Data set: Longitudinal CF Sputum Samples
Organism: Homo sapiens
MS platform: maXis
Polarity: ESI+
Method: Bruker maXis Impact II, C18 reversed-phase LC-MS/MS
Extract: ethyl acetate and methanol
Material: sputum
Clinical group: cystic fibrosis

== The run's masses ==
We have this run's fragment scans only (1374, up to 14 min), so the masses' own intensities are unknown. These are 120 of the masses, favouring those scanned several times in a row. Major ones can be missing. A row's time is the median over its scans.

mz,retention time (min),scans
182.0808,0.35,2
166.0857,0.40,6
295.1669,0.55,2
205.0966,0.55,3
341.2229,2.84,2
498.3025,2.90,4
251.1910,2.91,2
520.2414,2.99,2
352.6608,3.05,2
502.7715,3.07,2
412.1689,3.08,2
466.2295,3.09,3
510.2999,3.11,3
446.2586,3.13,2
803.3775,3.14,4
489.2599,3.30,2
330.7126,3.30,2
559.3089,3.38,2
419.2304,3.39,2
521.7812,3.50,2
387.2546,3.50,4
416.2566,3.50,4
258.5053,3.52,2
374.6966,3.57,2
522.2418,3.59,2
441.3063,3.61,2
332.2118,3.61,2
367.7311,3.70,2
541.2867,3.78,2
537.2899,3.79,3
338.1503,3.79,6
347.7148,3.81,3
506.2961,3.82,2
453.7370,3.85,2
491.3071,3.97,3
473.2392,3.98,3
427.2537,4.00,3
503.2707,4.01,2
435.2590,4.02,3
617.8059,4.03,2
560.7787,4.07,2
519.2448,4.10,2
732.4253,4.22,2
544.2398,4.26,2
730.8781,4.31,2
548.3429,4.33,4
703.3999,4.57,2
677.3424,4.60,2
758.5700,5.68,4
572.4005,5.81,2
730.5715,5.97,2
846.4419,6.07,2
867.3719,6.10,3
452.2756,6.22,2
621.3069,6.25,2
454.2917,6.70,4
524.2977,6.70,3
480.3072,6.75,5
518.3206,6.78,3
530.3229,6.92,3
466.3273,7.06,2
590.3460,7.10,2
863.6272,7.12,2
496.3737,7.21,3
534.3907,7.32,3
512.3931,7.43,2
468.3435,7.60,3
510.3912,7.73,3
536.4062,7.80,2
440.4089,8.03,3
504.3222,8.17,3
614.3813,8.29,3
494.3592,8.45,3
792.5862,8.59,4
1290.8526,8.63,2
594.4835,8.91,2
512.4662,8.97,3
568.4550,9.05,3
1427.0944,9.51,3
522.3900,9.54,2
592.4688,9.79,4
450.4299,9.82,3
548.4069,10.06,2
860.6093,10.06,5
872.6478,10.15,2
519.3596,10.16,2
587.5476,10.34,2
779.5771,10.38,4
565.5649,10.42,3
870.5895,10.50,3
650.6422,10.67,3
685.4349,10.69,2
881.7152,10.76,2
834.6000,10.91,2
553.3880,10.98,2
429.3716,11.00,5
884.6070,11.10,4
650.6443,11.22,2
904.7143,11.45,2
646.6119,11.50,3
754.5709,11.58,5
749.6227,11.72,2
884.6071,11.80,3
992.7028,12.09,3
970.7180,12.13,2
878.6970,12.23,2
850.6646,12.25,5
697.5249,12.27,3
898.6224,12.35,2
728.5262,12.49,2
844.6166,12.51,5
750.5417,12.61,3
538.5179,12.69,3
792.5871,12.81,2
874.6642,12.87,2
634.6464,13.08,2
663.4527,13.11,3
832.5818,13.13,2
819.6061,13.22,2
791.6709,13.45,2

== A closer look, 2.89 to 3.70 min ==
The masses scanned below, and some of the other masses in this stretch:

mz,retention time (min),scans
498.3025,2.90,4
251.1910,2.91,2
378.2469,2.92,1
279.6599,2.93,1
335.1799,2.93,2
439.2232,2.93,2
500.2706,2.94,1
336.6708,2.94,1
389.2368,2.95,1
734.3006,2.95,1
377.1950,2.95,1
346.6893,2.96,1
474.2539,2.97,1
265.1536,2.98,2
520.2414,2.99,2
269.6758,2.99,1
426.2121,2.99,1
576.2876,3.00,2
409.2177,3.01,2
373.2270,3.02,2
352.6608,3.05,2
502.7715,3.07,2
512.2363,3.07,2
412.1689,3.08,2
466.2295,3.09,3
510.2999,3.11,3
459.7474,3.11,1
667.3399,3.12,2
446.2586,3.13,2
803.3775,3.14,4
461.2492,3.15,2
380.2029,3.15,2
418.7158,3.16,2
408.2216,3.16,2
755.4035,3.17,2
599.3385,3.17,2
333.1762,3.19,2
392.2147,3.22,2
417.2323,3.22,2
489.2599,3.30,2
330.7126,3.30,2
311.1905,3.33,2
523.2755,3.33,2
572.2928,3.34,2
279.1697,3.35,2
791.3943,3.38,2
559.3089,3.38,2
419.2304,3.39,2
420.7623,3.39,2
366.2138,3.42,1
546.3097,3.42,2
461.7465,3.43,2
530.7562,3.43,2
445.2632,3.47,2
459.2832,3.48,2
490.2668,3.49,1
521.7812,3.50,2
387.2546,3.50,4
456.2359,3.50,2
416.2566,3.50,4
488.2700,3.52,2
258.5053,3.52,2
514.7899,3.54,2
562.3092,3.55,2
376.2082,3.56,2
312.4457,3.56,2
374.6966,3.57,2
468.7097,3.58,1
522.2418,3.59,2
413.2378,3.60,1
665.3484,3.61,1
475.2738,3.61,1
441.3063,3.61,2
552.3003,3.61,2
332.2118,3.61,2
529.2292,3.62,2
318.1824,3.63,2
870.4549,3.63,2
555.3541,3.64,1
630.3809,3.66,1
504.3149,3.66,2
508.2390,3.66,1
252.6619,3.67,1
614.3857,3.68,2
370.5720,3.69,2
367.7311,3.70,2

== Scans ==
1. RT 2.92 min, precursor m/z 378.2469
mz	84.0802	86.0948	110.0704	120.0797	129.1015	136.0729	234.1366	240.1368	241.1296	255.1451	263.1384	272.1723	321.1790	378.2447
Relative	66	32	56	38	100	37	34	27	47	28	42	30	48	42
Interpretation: Small ions: 129.1015 C6H13N2O+, 110.0704 C5H8N3+, 84.0802 C5H10N+. Commonly read as 110.0704 (histidine immonium), 84.0802 (lysine or pipecolate immonium), though other structures fit.

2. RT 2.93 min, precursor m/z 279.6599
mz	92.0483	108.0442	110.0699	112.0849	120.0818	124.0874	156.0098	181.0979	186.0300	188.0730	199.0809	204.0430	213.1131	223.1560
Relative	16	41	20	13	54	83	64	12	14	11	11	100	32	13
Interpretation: No annotation.

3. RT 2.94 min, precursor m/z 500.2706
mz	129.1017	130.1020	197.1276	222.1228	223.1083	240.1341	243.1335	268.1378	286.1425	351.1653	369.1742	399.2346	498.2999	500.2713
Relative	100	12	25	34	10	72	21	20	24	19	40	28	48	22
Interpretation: Ion formula probably C22H38N5O8+.
Fragment ions: 500.2713 precursor; 399.2346 C19H33N3O6+•; 351.1653 C16H23N4O5+ (C6H15NO3 lost); 268.1378 C10H22NO7+; 243.1335 C11H19N2O4+; 240.1341 C11H18N3O3+; 222.1228 C11H16N3O2+; 197.1276 C10H17N2O2+; 129.1017 C6H13N2O+

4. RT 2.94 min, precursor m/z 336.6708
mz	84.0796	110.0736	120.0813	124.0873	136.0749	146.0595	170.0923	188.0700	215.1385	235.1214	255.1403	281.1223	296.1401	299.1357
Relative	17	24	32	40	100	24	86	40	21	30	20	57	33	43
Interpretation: Small ions: 136.0749 C8H10NO+. Commonly read as 136.0749 (tyrosine immonium), though other structures fit.

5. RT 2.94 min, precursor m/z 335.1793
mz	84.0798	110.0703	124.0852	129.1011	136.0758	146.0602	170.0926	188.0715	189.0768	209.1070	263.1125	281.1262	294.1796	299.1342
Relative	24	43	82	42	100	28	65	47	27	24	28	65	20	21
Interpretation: Small ions: 136.0758 C8H10NO+. Commonly read as 136.0758 (tyrosine immonium), though other structures fit.

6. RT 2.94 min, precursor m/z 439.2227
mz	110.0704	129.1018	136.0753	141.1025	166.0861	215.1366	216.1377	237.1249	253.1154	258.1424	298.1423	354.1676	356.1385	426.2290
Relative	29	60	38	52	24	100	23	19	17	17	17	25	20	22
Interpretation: Small ions: 166.0861 C9H12NO2+, 136.0753 C8H10NO+, 129.1018 C6H13N2O+, 110.0704 C5H8N3+. Commonly read as 136.0753 (tyrosine immonium), 110.0704 (histidine immonium), though other structures fit.

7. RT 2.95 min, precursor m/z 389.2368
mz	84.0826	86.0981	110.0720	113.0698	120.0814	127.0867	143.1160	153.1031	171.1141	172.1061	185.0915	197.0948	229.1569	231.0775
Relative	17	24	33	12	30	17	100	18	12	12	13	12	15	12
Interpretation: Small ions: 127.0867 C6H11N2O+.

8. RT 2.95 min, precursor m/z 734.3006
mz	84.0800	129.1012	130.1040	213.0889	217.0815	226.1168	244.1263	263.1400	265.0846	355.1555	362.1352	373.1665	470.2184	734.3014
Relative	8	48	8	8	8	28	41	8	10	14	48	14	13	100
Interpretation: Ion formula probably C29H48N7O13S+.
Possible structures for C29H47N7O13S [M+H]+ (probability): 0.11 CSCCC(NC(=O)C(CC(=O)O)NC(=O)C(CCC(=O)O)NC(=O)C(CCCCN)NC(=O)C(N)CC(=O)O)C(=O)N1CCCC1C(=O)O (in silico); 0.89 not listed
Fragment ions: 734.3014 precursor; 362.1352 C18H16N7O2+; 244.1263 C8H16N6O3+•; 226.1168 C8H14N6O2+•; 217.0815 C8H13N2O5+; 129.1012 C6H13N2O+; 84.0800 C5H10N+

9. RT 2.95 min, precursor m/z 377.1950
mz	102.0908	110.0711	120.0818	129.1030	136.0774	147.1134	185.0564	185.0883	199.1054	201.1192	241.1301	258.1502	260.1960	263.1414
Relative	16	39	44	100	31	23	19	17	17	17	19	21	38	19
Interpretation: Small ions: 110.0711 C5H8N3+, 102.0908 C5H12NO+. Commonly read as 110.0711 (histidine immonium), though other structures fit.

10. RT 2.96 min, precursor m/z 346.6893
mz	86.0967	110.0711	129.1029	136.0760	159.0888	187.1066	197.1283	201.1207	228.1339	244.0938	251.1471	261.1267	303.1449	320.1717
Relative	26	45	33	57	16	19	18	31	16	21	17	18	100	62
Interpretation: Small ions: 110.0711 C5H8N3+, 86.0967 C5H12N+. Commonly read as 110.0711 (histidine immonium), 86.0967 (leucine or isoleucine immonium), though other structures fit.

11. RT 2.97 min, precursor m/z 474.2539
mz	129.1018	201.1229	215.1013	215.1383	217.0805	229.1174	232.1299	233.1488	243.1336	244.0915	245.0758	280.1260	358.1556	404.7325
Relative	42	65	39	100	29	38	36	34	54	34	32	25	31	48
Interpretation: Ion C20H36N5O8+, likely [M+H]+ of C20H35N5O8; structure open.
Fragment ions: 245.0758 C9H13N2O6+; 244.0915 C9H14N3O5+; 243.1336 C11H19N2O4+; 233.1488 C10H21N2O4+; 229.1174 C10H17N2O4+; 217.0805 C8H13N2O5+; 215.1383 C10H19N2O3+; 215.1013 C9H15N2O4+; 201.1229 C9H17N2O3+; 129.1018 C6H13N2O+

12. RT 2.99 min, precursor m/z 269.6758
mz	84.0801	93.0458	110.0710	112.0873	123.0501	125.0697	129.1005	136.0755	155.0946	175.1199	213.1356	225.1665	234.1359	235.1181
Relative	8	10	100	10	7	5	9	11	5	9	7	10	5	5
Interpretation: Not annotated.

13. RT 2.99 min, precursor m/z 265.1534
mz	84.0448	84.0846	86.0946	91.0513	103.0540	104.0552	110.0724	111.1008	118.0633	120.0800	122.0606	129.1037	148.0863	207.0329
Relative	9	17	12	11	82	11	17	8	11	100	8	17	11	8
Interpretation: Ion C14H21N2O3+, likely [M+H]+ of C14H20N2O3; structure open.
Fragment ions: 122.0606 C7H8NO+ (C7H13NO2 lost); 120.0800 C8H10N+ (C6H11NO3 lost); 103.0540 C8H7+ (C6H14N2O3 lost); 84.0448 C4H6NO+ (C10H15NO2 lost)

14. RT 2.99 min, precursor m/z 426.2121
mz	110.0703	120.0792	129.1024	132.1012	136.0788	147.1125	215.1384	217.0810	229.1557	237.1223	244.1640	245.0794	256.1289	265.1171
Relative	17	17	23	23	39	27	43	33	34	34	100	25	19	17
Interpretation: Ion formula probably C22H28N5O4+.
Fragment ions: 265.1171 C13H17N2O4+ (C9H11N3 lost); 256.1289 C11H18N3O4+ (C11H10N2 lost); 245.0794 C14H13O4+ (C8H15N5 lost); 244.1640 C11H22N3O3+ (C11H6N2O lost); 237.1223 C12H17N2O3+ (C10H11N3O lost); 215.1384 C10H19N2O3+; 147.1125 C6H15N2O2+; 132.1012 C6H14NO2+; 129.1024 C6H13N2O+; 110.0703 C5H8N3+

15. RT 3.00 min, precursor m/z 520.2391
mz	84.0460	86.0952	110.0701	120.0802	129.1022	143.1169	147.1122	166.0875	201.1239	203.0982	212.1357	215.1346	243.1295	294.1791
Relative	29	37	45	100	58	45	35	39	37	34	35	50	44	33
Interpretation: Small ions: 147.1122 C6H15N2O2+, 129.1022 C6H13N2O+, 120.0802 C8H10N+. Commonly read as 120.0802 (phenylalanine immonium), though other structures fit.

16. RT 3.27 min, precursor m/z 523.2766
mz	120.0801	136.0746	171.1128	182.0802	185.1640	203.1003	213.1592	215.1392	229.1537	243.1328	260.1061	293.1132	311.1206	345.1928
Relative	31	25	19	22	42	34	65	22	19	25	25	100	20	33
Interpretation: Ion C25H39N4O8+, likely [M+H]+ of C25H38N4O8; structure open. Class: Polypeptides.
Fragment ions: 345.1928 C20H27NO4+•; 293.1132 C14H17N2O5+; 260.1061 C18H14NO+; 243.1328 C11H19N2O4+; 229.1537 C11H21N2O3+; 215.1392 C10H19N2O3+; 213.1592 C11H21N2O2+; 185.1640 C10H21N2O+; 182.0802 C9H12NO3+; 171.1128 C8H15N2O2+; 136.0746 C8H10NO+; 120.0801 C8H10N+

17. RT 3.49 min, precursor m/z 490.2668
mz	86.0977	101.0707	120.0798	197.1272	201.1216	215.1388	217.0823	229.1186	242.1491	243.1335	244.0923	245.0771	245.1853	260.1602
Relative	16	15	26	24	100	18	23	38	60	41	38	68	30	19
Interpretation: Ion formula probably C21H38N5O8+. The selected precursor is its M+2 isotope peak.

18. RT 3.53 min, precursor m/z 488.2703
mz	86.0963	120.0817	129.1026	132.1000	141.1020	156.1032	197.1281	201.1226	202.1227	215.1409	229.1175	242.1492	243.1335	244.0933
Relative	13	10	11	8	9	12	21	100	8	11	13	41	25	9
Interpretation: Ion C21H38N5O8+, likely [M+H]+ of C21H37N5O8; structure open.
Fragment ions: 243.1335 C11H19N2O4+; 242.1492 C11H20N3O3+; 229.1175 C10H17N2O4+; 215.1409 C13H17N3+•; 202.1227 C13H16NO+; 201.1226 C9H17N2O3+; 197.1281 C10H17N2O2+; 141.1020 C7H13N2O+; 129.1026 C6H13N2O+; 86.0963 C5H12N+

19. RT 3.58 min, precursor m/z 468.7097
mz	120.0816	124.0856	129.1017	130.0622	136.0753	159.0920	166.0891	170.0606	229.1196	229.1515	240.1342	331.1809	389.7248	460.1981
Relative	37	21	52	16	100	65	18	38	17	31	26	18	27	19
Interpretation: Small ions: 136.0753 C8H10NO+, 129.1017 C6H13N2O+. Commonly read as 136.0753 (tyrosine immonium), though other structures fit.

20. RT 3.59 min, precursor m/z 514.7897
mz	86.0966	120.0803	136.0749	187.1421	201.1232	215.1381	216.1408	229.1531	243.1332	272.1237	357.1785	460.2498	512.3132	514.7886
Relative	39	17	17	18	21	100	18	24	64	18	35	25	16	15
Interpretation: Small ions: 120.0803 C8H10N+, 86.0966 C5H12N+. Commonly read as 120.0803 (phenylalanine immonium), 86.0966 (leucine or isoleucine immonium), though other structures fit.

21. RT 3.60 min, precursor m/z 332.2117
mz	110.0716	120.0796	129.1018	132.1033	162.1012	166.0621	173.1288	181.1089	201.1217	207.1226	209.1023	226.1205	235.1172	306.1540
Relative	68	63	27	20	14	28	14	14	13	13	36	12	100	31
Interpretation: Small ions: 129.1018 C6H13N2O+.

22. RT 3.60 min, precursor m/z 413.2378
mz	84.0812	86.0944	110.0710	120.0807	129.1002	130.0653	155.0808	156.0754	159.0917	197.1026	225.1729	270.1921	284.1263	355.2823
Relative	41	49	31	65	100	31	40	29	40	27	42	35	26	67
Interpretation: Small ions: 159.0917 C10H11N2+, 155.0808 C7H11N2O2+, 130.0653 C9H8N+, 120.0807 C8H10N+, 110.0710 C5H8N3+, 84.0812 C5H10N+. Commonly read as 159.0917 (tryptophan immonium), 130.0653 (indole methylene), 120.0807 (phenylalanine immonium), though other structures fit.

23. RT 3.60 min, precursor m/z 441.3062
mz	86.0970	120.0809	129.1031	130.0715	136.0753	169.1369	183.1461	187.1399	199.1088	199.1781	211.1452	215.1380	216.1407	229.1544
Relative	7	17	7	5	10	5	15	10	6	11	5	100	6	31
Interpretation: Ion C22H41N4O5+, likely [M+H]+ of C22H40N4O5; structure open. A better scan would help confirm this.
Fragment ions: 229.1544 C11H21N2O3+; 215.1380 C10H19N2O3+; 136.0753 C8H10NO+; 120.0809 C8H10N+; 86.0970 C5H12N+

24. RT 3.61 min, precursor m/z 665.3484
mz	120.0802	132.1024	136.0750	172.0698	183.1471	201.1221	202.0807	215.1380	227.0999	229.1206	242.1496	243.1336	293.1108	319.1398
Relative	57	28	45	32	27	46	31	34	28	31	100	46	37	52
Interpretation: Small ions: 136.0750 C8H10NO+, 120.0802 C8H10N+. Commonly read as 136.0750 (tyrosine immonium), 120.0802 (phenylalanine immonium), though other structures fit.

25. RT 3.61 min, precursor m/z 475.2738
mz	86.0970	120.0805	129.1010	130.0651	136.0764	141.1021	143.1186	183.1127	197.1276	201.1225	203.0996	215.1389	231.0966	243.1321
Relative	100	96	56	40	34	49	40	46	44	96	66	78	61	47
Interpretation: Ion formula probably C21H39N4O8+. A better scan would help confirm this.
Fragment ions: 231.0966 C9H15N2O5+; 215.1389 C10H19N2O3+; 201.1225 C9H17N2O3+; 197.1276 C10H17N2O2+; 183.1127 C9H15N2O2+; 141.1021 C7H13N2O+; 130.0651 C9H8N+; 129.1010 C6H13N2O+; 120.0805 C8H10N+; 86.0970 C5H12N+

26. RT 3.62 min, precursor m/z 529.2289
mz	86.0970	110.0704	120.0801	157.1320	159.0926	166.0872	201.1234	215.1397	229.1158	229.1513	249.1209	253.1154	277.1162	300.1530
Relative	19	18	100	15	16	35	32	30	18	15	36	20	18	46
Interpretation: Ion C26H33N4O8+, likely [M+H]+ of C26H32N4O8; structure open.
Possible structures for C26H32N4O8 [M+H]+ (probability): 0.19 NC(Cc1ccccc1)C(=O)NC(CCC(=O)O)C(=O)NC(CO)C(=O)NC(Cc1ccccc1)C(=O)O (in silico); 0.81 not listed
Fragment ions: 201.1234 C9H17N2O3+; 120.0801 C8H10N+; 110.0704 C5H8N3+; 86.0970 C5H12N+

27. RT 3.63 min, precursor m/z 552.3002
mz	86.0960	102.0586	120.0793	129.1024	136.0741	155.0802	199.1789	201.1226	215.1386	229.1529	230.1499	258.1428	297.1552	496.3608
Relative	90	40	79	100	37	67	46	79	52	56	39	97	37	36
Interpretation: Ion formula probably C26H42N5O8+. A better scan would help confirm this.
Fragment ions: 297.1552 C13H21N4O4+; 230.1499 C10H20N3O3+; 215.1386 C10H19N2O3+; 201.1226 C9H17N2O3+; 155.0802 C7H11N2O2+; 136.0741 C6H8N4+•; 129.1024 C6H13N2O+; 86.0960 C5H12N+

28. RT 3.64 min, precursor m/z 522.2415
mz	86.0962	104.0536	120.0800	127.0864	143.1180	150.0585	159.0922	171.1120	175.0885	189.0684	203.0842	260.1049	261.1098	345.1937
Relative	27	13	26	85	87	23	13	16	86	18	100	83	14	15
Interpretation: Ion formula probably C21H40N5O6S2+.
Fragment ions: 345.1937 C15H29N4O3S+ (C6H11NO3S lost); 171.1120 C8H15N2O2+; 150.0585 C5H12NO2S+; 143.1180 C7H15N2O+; 127.0864 C6H11N2O+; 120.0800 C8H10N+; 86.0962 C5H12N+

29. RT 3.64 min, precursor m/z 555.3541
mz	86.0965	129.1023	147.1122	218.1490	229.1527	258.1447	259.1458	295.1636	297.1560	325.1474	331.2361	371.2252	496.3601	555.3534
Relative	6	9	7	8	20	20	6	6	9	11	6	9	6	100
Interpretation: Small ions: 147.1122 C6H15N2O2+, 129.1023 C6H13N2O+, 86.0965 C5H12N+. Commonly read as 86.0965 (leucine or isoleucine immonium), though other structures fit.

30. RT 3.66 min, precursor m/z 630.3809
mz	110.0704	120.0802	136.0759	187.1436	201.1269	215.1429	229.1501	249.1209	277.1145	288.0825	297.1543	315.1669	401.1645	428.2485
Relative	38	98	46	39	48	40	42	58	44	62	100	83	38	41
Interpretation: Ion formula probably C28H52N7O9+. A better scan would help confirm this.
Possible structures for C28H51N7O9 [M+H]+ (probability): 0.07 CCC(C)C(NC(=O)CNC(=O)C(N)CO)C(=O)NC(C)C(=O)NC(C(=O)NC(C)C(=O)NC(CC(C)C)C(=O)O)C(C)C; 0.05 CCC(C)C(NC(=O)C(CC(C)C)NC(=O)C(CO)NC(=O)C(N)CC(N)=O)C(=O)NC(C(=O)NC(C)C(=O)O)C(C)CC (in silico); 0.88 not listed
Fragment ions: 428.2485 C19H34N5O6+; 401.1645 C16H25N4O8+; 215.1429 C15H19O+; 201.1269 C14H17O+; 187.1436 C9H19N2O2+; 136.0759 C8H10NO+; 120.0802 C8H10N+; 110.0704 C5H8N3+

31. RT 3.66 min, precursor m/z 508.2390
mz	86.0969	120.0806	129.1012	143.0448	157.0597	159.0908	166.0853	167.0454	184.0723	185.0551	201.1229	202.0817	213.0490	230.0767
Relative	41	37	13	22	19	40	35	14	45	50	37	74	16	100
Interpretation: Small ions: 159.0908 C10H11N2+, 157.0597 C6H9N2O3+, 143.0448 C5H7N2O3+, 120.0806 C8H10N+. Commonly read as 159.0908 (tryptophan immonium), 120.0806 (phenylalanine immonium), though other structures fit.

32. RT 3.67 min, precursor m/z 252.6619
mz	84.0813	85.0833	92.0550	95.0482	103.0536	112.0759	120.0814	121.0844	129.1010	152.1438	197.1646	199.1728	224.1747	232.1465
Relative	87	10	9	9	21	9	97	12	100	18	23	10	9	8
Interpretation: Unassigned.

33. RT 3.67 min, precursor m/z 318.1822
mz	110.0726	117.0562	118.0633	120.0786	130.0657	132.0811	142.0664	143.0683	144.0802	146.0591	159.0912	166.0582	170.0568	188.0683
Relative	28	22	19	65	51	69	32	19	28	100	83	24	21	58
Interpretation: Small ions: 159.0912 C10H11N2+, 144.0802 C10H10N+. Commonly read as 159.0912 (tryptophan immonium), though other structures fit.

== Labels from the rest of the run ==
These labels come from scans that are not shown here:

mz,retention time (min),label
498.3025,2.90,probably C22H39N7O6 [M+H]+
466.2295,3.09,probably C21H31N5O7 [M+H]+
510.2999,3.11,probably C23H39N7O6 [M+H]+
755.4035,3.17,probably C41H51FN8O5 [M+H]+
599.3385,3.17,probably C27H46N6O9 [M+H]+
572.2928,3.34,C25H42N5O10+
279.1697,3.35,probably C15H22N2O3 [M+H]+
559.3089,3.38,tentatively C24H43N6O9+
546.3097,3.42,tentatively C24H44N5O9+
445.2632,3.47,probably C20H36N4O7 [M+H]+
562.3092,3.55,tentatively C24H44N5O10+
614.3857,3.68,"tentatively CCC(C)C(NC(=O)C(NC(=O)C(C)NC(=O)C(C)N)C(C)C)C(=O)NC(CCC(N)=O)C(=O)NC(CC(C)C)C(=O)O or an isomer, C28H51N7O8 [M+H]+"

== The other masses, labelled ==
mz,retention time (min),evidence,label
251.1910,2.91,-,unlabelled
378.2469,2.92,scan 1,unlabelled
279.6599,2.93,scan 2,unlabelled
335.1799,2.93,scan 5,unlabelled
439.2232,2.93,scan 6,unlabelled
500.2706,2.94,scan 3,tentatively C22H38N5O8+
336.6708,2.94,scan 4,unlabelled
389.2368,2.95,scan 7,unlabelled
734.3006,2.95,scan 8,tentatively C29H48N7O13S+
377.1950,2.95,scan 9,unlabelled
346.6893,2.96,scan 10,unlabelled
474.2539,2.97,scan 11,probably C20H35N5O8 [M+H]+
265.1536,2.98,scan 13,probably C14H20N2O3 [M+H]+
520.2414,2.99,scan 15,unlabelled
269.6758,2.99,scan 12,unlabelled
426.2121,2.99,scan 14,tentatively C22H28N5O4+
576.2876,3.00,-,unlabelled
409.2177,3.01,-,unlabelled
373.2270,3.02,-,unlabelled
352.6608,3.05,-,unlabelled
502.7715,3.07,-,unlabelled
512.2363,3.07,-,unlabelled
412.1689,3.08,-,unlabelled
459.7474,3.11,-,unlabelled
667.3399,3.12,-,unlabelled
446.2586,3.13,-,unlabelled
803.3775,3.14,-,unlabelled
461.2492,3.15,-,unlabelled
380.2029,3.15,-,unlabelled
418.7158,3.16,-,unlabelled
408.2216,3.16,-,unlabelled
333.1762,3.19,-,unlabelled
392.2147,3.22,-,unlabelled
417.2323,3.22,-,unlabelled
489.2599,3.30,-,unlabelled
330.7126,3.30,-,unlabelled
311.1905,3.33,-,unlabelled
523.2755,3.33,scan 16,probably C25H38N4O8 [M+H]+
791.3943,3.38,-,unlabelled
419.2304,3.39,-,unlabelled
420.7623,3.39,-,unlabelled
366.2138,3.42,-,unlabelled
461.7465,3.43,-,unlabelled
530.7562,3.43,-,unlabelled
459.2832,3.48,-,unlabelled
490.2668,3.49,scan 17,perhaps an isotope peak of C21H38N5O8+
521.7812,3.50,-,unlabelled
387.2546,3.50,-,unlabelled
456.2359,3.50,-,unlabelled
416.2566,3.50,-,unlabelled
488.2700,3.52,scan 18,probably C21H37N5O8 [M+H]+
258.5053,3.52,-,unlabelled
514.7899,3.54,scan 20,unlabelled
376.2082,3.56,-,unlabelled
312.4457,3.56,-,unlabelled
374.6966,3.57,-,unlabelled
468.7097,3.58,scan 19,unlabelled
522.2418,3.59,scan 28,tentatively C21H40N5O6S2+
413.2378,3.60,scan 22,unlabelled
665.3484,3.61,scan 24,unlabelled
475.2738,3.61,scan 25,tentatively C21H39N4O8+
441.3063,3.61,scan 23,probably C22H40N4O5 [M+H]+
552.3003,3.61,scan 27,tentatively C26H42N5O8+
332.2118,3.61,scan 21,unlabelled
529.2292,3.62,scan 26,probably C26H32N4O8 [M+H]+
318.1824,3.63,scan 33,unlabelled
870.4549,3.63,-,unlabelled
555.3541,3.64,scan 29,unlabelled
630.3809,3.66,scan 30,tentatively C28H52N7O9+
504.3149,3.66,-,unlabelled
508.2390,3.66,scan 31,unlabelled
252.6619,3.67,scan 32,unlabelled
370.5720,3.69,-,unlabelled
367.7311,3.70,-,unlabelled